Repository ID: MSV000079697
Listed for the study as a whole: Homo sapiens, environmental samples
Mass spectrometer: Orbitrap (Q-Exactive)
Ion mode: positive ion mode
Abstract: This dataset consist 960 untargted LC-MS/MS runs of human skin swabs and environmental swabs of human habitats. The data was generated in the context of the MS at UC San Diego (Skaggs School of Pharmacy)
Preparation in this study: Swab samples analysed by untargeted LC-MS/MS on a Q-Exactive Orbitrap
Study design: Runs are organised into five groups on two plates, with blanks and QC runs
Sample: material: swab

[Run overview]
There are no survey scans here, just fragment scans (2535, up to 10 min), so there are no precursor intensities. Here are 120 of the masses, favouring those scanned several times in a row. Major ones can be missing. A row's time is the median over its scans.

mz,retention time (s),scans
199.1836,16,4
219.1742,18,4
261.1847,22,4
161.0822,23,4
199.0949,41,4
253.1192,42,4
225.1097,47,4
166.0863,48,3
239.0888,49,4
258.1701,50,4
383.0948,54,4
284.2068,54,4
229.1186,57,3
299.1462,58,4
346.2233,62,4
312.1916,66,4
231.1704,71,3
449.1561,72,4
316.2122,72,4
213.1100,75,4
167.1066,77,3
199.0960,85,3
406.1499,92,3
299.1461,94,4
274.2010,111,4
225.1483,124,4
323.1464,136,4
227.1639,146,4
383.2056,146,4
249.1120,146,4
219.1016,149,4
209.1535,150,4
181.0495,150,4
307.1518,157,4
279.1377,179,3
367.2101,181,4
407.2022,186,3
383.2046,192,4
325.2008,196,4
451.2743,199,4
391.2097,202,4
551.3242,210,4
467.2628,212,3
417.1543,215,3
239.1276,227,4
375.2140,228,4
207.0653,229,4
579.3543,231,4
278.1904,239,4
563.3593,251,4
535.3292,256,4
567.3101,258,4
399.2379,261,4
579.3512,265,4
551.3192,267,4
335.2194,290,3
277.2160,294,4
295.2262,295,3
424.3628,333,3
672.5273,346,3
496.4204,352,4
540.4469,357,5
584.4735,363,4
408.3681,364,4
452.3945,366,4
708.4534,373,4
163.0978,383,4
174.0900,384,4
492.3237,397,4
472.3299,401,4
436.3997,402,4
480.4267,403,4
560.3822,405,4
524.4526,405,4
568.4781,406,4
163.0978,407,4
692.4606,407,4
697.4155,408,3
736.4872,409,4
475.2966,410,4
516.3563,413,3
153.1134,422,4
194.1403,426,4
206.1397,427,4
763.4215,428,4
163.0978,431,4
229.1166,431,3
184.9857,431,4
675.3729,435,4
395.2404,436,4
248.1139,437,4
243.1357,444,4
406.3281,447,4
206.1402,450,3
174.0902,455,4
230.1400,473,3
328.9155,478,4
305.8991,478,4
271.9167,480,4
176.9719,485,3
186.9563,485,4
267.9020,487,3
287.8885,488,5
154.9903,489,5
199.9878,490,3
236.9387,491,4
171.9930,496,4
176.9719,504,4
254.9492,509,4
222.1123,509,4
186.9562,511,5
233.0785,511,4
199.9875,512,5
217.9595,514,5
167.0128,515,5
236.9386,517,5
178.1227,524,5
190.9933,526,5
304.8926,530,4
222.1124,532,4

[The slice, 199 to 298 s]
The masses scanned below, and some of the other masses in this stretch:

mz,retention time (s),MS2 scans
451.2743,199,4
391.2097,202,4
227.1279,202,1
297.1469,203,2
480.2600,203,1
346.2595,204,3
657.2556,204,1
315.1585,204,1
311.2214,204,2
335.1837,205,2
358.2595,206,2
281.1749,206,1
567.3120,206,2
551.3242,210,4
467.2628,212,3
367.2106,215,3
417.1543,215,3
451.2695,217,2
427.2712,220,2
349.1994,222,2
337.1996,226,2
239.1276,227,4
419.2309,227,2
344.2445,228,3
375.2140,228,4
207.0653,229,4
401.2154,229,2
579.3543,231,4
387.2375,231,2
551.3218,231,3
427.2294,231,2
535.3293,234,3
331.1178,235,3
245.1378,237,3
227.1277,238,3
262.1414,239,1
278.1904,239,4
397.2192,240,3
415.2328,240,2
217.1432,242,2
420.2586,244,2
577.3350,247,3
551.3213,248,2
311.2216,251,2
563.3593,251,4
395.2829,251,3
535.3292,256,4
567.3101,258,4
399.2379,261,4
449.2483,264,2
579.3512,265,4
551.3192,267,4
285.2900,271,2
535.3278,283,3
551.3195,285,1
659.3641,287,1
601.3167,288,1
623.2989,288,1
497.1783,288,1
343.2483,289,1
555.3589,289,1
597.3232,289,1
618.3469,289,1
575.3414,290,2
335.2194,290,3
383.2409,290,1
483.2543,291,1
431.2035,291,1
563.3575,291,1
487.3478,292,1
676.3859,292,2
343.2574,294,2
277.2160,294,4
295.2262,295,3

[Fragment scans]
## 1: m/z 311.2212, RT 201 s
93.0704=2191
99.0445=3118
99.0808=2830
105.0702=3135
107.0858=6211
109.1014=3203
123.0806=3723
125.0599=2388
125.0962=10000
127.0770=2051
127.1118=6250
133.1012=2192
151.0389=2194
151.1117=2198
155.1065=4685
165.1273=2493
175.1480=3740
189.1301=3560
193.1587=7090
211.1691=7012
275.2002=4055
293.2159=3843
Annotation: Composition C18H31O4+; not identified further. Confidence 1.00.
Peak assignments:
93.0704 C7H9+
99.0445 C5H7O2+
99.0808 C6H11O+
105.0702 C8H9+
107.0858 C8H11+
109.1014 C8H13+
123.0806 C8H11O+
125.0599 C7H9O2+
125.0962 C8H13O+
127.1118 C8H15O+
133.1012 C10H13+
151.0389 C8H7O3+
151.1117 C10H15O+
155.1065 C9H15O2+
165.1273 C11H17O+
175.1480 C13H19+
193.1587 C13H21O+
211.1691 C13H23O2+
275.2002 C18H27O2+ (loss of 2 H2O)

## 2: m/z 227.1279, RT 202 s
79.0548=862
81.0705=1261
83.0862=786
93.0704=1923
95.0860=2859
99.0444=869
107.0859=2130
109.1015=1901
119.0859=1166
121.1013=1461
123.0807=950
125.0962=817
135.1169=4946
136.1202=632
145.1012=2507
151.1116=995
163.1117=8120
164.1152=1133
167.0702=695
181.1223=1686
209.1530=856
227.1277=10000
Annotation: Composition C12H19O4+; not identified further. Confidence 1.00.
Peak assignments:
79.0548 C6H7+
81.0705 C6H9+
83.0862 C6H11+
93.0704 C7H9+
95.0860 C7H11+
99.0444 C5H7O2+
107.0859 C8H11+
109.1015 C8H13+
119.0859 C9H11+
121.1013 C9H13+
123.0807 C8H11O+
125.0962 C8H13O+
135.1169 C10H15+ (loss of C2H4O4)
145.1012 C11H13+
151.1116 C10H15O+ (loss of C2H4O3)
163.1117 C11H15O+ (loss of CH2O2 + H2O)
167.0702 C9H11O3+ (loss of C3H8O)
181.1223 C11H17O2+ (loss of CH2O2)
227.1277 precursor

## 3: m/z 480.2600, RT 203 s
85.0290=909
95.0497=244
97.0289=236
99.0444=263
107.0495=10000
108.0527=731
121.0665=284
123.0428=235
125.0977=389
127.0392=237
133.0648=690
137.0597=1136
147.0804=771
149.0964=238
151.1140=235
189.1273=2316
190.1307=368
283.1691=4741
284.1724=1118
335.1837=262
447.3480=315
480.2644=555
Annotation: Tentative: 2-[1,7-bis(4-hydroxyphenyl)heptan-3-yloxy]-6-(hydroxymethyl)oxane-3,4,5-triol (C25H34O8, [M+NH4]+), OCC1OC(OC(CCCCc2ccc(O)cc2)CCc2ccc(O)cc2)C(O)C(O)C1O, or a close isomer.
Peak assignments:
85.0290 C4H5O2+
97.0289 C5H5O2+
107.0495 C7H7O+
127.0392 C6H7O3+
133.0648 C9H9O+
147.0804 C10H11O+
189.1273 C13H17O+
283.1691 C19H23O2+
480.2644 precursor

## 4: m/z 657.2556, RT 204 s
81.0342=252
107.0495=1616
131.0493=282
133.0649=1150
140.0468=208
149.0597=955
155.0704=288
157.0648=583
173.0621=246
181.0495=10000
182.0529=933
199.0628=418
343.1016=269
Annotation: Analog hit: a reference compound | O=C(CCc1ccc(O)cc1)CC(CCc1ccc(O)cc1)OC1OC(COC(=O)C=Cc2ccc(O)cc2)C(O)C(O)C1O | [M+H]+ | delta +34.0055 | +H2O2. Ion C34H41O13+, neutral C34H40O13. Likely change: two hydroxyls across a double bond. The formula is firmer than the structure.
Peak assignments:
81.0342 C5H5O+
107.0495 C7H7O+
131.0493 C9H7O+
133.0649 C9H9O+
149.0597 C9H9O2+
157.0648 C11H9O+
181.0495 C9H9O4+

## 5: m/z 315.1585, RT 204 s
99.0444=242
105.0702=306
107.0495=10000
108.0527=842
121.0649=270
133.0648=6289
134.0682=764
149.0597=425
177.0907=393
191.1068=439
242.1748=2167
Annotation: [M+H]+ of C19H22O4. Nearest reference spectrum Platyphyllonol, Oc1ccc(CCC(O)CC(=O)CCc2ccc(O)cc2)cc1; the fit is partial, so an isomer is as likely.
Peak assignments:
105.0702 C8H9+
107.0495 C7H7O+
121.0649 C8H9O+
133.0648 C9H9O+

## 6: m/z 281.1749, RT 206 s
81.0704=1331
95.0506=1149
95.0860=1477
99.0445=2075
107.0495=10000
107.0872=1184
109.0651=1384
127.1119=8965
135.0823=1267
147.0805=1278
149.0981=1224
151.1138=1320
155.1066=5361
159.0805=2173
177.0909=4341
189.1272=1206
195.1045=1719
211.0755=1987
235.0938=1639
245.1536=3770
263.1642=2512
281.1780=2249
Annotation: Ion C16H25O4+, likely [M+H]+ of C16H24O4; structure open. Confidence 0.95.
Peak assignments:
81.0704 C6H9+
95.0860 C7H11+
99.0445 C5H7O2+
107.0495 C7H7O+
109.0651 C7H9O+
127.1119 C8H15O+
147.0805 C10H11O+
155.1066 C9H15O2+
177.0909 C11H13O2+
189.1272 C13H17O+ (loss of C3H8O3)
245.1536 C16H21O2+ (loss of 2 H2O)
263.1642 C16H23O3+ (loss of H2O)
281.1780 precursor

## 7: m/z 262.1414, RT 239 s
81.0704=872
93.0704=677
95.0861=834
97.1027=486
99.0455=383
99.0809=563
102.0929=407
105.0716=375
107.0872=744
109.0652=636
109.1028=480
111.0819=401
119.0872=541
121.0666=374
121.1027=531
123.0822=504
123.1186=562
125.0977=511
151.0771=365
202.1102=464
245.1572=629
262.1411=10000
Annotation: Composition C13H21NNaO3+; not identified further. This ion alone may not settle the call.

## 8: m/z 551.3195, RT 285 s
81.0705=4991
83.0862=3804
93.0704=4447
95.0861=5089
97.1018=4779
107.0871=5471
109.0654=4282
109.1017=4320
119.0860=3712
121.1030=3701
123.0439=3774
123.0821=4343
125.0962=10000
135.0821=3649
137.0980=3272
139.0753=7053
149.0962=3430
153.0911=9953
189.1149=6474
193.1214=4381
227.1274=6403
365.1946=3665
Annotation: Fragments with one fitting formula: 119.0860 C9H11+, 109.1017 C8H13+, 109.0654 C7H9O+, 97.1018 C7H13+, 95.0861 C7H11+, 93.0704 C7H9+, 83.0862 C6H11+, 81.0705 C6H9+.

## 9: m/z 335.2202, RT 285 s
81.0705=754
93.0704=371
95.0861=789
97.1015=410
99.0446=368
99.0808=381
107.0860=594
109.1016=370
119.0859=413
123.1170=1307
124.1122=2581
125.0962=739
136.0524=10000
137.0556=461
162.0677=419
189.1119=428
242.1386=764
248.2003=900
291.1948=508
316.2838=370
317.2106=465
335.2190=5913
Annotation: Fragments with one fitting formula: 124.1122 C8H14N+, 123.1170 C9H15+, 107.0860 C8H11+, 95.0861 C7H11+, 81.0705 C6H9+.

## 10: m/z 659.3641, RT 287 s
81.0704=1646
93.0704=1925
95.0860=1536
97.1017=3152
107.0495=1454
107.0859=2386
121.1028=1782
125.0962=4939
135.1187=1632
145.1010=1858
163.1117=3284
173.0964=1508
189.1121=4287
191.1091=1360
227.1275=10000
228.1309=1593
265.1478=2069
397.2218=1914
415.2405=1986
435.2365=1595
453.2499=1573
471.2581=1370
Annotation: Fragments with one fitting formula: 145.1010 C11H13+, 107.0859 C8H11+, 107.0495 C7H7O+, 97.1017 C7H13+, 95.0860 C7H11+, 93.0704 C7H9+, 81.0704 C6H9+.

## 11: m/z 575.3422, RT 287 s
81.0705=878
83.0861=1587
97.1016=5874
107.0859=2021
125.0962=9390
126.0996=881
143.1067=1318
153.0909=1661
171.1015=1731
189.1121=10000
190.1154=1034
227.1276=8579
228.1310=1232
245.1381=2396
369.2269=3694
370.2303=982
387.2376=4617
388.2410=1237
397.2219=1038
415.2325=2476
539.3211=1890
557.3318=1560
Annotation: Tentative composition C29H51O11+.
Peak assignments:
81.0705 C6H9+
83.0861 C6H11+
97.1016 C7H13+
107.0859 C8H11+
125.0962 C8H13O+
143.1067 C8H15O2+
153.0909 C9H13O2+
171.1015 C9H15O3+
189.1121 C9H17O4+
227.1276 C12H19O4+
245.1381 C12H21O5+
369.2269 C20H33O6+
387.2376 C20H35O7+
397.2219 C21H33O7+
415.2325 C21H35O8+
539.3211 C29H47O9+ (loss of 2 H2O)
557.3318 C29H49O10+ (loss of H2O)

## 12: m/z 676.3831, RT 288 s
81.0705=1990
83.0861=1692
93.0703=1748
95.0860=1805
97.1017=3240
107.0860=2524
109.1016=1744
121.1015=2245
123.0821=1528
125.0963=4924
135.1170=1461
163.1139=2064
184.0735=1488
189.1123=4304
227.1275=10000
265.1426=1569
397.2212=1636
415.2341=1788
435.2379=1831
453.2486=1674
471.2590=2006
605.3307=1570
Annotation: Fragments with one fitting formula: 135.1170 C10H15+, 125.0963 C8H13O+, 121.1015 C9H13+, 109.1016 C8H13+, 107.0860 C8H11+, 97.1017 C7H13+, 95.0860 C7H11+, 93.0703 C7H9+, 83.0861 C6H11+, 81.0705 C6H9+.

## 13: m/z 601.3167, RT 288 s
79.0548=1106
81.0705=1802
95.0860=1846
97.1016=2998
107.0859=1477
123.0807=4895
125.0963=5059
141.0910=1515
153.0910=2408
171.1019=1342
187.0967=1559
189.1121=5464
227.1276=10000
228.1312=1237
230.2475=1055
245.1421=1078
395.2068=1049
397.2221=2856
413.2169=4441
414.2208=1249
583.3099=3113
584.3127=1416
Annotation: Fragments with one fitting formula: 123.0807 C8H11O+, 107.0859 C8H11+, 97.1016 C7H13+, 95.0860 C7H11+, 81.0705 C6H9+, 79.0548 C6H7+.

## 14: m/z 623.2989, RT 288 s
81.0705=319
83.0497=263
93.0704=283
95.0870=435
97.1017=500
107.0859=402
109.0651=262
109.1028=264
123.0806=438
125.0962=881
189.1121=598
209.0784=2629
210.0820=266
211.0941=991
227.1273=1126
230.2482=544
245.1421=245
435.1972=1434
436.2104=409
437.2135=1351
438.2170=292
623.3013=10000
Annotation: Tentative composition C30H48NaO12+. Confidence 0.58.
Peak assignments:
81.0705 C6H9+
83.0497 C5H7O+
93.0704 C7H9+
97.1017 C7H13+
107.0859 C8H11+
109.0651 C7H9O+
123.0806 C8H11O+
125.0962 C8H13O+
189.1121 C9H17O4+
209.0784 C9H14NaO4+
211.0941 C9H16NaO4+
227.1273 C12H19O4+
435.1972 C21H32NaO8+
436.2104 C23H32O8+•
437.2135 C21H34NaO8+
623.3013 precursor

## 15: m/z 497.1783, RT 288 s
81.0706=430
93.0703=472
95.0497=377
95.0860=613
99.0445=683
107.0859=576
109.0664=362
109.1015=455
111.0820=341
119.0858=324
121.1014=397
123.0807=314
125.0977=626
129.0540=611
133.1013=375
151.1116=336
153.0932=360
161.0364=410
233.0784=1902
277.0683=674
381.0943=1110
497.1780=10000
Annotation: Fragments with one fitting formula: 133.1013 C10H13+, 123.0807 C8H11O+, 121.1014 C9H13+, 119.0858 C9H11+, 109.1015 C8H13+, 107.0859 C8H11+, 99.0445 C5H7O2+, 95.0860 C7H11+, 95.0497 C6H7O+, 93.0703 C7H9+, 81.0706 C6H9+.

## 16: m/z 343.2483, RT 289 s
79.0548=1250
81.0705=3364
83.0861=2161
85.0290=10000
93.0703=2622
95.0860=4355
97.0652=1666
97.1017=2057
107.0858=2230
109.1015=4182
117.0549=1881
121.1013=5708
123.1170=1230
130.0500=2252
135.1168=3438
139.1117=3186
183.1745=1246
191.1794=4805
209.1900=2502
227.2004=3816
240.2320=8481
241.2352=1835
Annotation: Composition C19H35O5+; not identified further. This scan alone may not settle the call. Confidence 0.90.
Peak assignments:
79.0548 C6H7+
81.0705 C6H9+
83.0861 C6H11+
85.0290 C4H5O2+
93.0703 C7H9+
95.0860 C7H11+
97.0652 C6H9O+
97.1017 C7H13+
107.0858 C8H11+
109.1015 C8H13+
117.0549 C5H9O3+
121.1013 C9H13+
123.1170 C9H15+
135.1168 C10H15+
139.1117 C9H15O+
183.1745 C12H23O+
191.1794 C14H23+
209.1900 C14H25O+
227.2004 C14H27O2+

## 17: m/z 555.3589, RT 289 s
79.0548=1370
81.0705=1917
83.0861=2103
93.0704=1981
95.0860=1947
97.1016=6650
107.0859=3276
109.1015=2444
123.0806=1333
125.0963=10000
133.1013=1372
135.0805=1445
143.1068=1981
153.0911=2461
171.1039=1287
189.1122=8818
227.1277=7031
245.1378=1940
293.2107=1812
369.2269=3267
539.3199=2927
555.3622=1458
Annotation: Fragments with one fitting formula: 133.1013 C10H13+, 109.1015 C8H13+, 107.0859 C8H11+, 97.1016 C7H13+, 95.0860 C7H11+, 93.0704 C7H9+, 83.0861 C6H11+, 81.0705 C6H9+, 79.0548 C6H7+.

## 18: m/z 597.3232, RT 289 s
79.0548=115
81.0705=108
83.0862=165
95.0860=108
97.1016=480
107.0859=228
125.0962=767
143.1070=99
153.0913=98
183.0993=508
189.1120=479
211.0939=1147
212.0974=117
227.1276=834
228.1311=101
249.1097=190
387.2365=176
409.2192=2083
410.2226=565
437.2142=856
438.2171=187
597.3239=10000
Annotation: Tentative composition C29H50NaO11+.
Peak assignments:
79.0548 C6H7+
81.0705 C6H9+
83.0862 C6H11+
95.0860 C7H11+
97.1016 C7H13+
107.0859 C8H11+
125.0962 C8H13O+
143.1070 C8H15O2+
153.0913 C9H13O2+
183.0993 C8H16NaO3+
189.1120 C9H17O4+
211.0939 C9H16NaO4+
227.1276 C12H19O4+
249.1097 C12H18NaO4+
409.2192 C20H34NaO7+
437.2142 C21H34NaO8+
597.3239 precursor

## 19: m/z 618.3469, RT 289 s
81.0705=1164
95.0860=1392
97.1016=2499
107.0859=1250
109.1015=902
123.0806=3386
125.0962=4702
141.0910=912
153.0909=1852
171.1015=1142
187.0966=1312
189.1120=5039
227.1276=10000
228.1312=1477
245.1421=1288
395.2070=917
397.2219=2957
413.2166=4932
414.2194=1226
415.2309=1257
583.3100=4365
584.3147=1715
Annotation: Losses from the precursor: H2O + NH3 to 583.3100. Fragments with one fitting formula: 109.1015 C8H13+, 107.0859 C8H11+, 97.1016 C7H13+, 95.0860 C7H11+, 81.0705 C6H9+.

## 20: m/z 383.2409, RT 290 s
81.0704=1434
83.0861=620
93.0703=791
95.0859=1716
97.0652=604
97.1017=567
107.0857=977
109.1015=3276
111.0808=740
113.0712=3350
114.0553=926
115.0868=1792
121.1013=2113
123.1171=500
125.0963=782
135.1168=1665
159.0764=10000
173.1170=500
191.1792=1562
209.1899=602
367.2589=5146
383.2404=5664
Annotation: Fragments with one fitting formula: 159.0764 C6H11N2O3+, 135.1168 C10H15+, 123.1171 C9H15+, 121.1013 C9H13+, 115.0868 C5H11N2O+, 114.0553 C5H8NO2+, 113.0712 C5H9N2O+, 111.0808 C7H11O+, 109.1015 C8H13+, 107.0857 C8H11+, 97.1017 C7H13+, 97.0652 C6H9O+, 95.0859 C7H11+, 93.0703 C7H9+, 83.0861 C6H11+, 81.0704 C6H9+.

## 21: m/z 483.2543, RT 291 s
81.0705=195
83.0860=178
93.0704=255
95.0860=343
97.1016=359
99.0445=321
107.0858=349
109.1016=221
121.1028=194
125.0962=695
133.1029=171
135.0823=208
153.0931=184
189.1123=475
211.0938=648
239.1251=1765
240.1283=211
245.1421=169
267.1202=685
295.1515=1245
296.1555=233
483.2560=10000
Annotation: Fragments with one fitting formula: 109.1016 C8H13+, 107.0858 C8H11+, 99.0445 C5H7O2+, 97.1016 C7H13+, 95.0860 C7H11+, 93.0704 C7H9+, 83.0860 C6H11+, 81.0705 C6H9+.

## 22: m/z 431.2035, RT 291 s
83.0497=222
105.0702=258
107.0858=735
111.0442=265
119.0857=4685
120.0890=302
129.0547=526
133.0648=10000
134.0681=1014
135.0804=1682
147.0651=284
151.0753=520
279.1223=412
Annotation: Tentative formulas, best first: C19H31N2O9+ 0.13. Fragments with one fitting formula: 119.0857 C9H11+, 107.0858 C8H11+.

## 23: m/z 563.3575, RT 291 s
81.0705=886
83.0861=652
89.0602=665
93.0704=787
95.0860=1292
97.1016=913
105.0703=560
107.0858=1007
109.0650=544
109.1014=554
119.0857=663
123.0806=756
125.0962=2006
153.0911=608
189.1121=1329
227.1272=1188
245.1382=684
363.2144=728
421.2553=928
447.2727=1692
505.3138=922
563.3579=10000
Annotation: Tentative composition C32H51O8+. This scan alone may not settle the call. Confidence 0.72.
Peak assignments:
81.0705 C6H9+
83.0861 C6H11+
93.0704 C7H9+
95.0860 C7H11+
97.1016 C7H13+
105.0703 C8H9+
107.0858 C8H11+
109.0650 C7H9O+
109.1014 C8H13+
119.0857 C9H11+
123.0806 C8H11O+
125.0962 C8H13O+
153.0911 C9H13O2+
189.1121 C9H17O4+
227.1272 C12H19O4+
245.1382 C12H21O5+
447.2727 C26H39O6+
505.3138 C29H45O7+ (loss of C3H6O)
563.3579 precursor
Structure candidates for C32H50O8 [M+H]+, most likely first:
C=C1C=C(C)C(C)(O)CC(O)CC(=O)C(O)C(O)C(C)CC(C)OC(=O)C(C)=CCCC=CC2OC2CC(C)C1 0.13
amphidinolide H, C=C1C=C(C)C(C)CC(O)CC(=O)C(O)C(O)C(C)CC(CO)OC(=O)C(C)=CCCC=CC2OC2CC(C)C1 0.04
other 0.83

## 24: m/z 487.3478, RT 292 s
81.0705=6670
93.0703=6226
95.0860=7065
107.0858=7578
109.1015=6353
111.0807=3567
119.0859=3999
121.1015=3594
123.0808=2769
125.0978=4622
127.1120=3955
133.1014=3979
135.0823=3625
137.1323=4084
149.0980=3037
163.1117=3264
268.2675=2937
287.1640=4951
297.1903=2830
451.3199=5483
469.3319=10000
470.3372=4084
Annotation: Fragments with one fitting formula: 137.1323 C10H17+, 133.1014 C10H13+, 127.1120 C8H15O+, 123.0808 C8H11O+, 121.1015 C9H13+, 119.0859 C9H11+, 111.0807 C7H11O+, 109.1015 C8H13+, 107.0858 C8H11+, 95.0860 C7H11+, 93.0703 C7H9+, 81.0705 C6H9+.

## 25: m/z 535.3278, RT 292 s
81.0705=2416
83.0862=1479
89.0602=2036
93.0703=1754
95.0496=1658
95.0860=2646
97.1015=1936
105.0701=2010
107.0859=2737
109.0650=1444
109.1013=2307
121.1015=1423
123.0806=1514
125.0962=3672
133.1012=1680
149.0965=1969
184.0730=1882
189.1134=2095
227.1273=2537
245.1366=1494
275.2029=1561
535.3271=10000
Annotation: Fragments with one fitting formula: 149.0965 C10H13O+, 133.1012 C10H13+, 121.1015 C9H13+, 109.1013 C8H13+, 107.0859 C8H11+, 105.0701 C8H9+, 97.1015 C7H13+, 95.0860 C7H11+, 95.0496 C6H7O+, 93.0703 C7H9+, 89.0602 C4H9O2+, 83.0862 C6H11+, 81.0705 C6H9+.

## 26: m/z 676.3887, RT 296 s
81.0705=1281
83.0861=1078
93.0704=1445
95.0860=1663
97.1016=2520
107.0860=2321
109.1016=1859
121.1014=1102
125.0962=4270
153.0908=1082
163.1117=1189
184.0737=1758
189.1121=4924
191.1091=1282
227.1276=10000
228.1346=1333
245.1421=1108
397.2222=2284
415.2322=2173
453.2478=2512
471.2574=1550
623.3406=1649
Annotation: Tentative formulas, best first: C33H58NO13+ 0.37. Fragments with one fitting formula: 121.1014 C9H13+, 109.1016 C8H13+, 107.0860 C8H11+, 97.1016 C7H13+, 95.0860 C7H11+, 93.0704 C7H9+, 83.0861 C6H11+, 81.0705 C6H9+.

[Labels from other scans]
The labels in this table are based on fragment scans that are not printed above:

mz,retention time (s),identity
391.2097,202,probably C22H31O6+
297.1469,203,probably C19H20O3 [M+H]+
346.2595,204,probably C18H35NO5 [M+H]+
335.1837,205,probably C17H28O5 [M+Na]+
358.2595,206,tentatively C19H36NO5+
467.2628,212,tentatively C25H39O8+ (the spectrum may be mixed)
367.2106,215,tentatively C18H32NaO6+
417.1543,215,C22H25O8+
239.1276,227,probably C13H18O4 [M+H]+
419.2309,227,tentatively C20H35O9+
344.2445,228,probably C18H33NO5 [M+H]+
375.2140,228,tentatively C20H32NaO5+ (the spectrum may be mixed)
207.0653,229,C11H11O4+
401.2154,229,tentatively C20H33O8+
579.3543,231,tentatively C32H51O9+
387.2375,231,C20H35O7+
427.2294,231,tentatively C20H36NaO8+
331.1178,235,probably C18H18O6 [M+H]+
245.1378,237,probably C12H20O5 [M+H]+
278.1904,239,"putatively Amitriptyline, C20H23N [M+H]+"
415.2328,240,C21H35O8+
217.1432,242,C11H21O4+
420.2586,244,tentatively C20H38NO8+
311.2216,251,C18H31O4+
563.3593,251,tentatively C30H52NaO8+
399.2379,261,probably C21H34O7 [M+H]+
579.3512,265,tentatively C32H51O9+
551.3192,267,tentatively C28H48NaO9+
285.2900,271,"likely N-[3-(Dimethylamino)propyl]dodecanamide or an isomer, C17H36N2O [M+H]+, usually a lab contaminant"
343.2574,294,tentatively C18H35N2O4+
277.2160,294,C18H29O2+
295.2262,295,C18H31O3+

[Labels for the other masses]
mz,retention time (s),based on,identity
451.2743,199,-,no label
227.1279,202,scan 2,C12H19O4+
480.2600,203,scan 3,"tentatively 2-[1,7-bis(4-hydroxyphenyl)heptan-3-yloxy]-6-(hydroxymethyl)oxane-3,4,5-triol or an isomer, C25H34O8 [M+NH4]+"
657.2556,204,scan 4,probably C34H40O13 [M+H]+
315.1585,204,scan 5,"tentatively Platyphyllonol or an isomer, C19H22O4 [M+H]+"
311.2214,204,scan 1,C18H31O4+
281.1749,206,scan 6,probably C16H24O4 [M+H]+
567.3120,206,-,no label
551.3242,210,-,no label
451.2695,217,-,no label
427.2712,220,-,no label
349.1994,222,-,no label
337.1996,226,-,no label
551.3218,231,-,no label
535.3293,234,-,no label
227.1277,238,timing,probably [M+H-H2O]+ of the molecule that gives 245.1378 (C12H20O5)
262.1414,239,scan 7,probably C13H21NNaO3+
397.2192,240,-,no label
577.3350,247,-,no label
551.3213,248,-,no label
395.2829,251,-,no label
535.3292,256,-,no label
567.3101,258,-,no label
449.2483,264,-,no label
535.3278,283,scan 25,no label
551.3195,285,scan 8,no label
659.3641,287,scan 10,no label
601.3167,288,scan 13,no label
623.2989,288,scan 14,tentatively C30H48NaO12+
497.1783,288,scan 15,no label
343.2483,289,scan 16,probably C19H35O5+
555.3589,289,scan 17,no label
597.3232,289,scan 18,tentatively C29H50NaO11+
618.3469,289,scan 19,no label
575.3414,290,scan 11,tentatively C29H51O11+
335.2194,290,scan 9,no label
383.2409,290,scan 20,no label
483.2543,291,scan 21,no label
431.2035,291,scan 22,no label
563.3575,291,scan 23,tentatively C32H51O8+
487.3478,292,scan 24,no label
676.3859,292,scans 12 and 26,no label

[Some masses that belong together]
- At 237 s, 2 masses probably come from one molecule, C12H20O5: 245.1378 [M+H]+ and 227.1277 [M+H-H2O]+.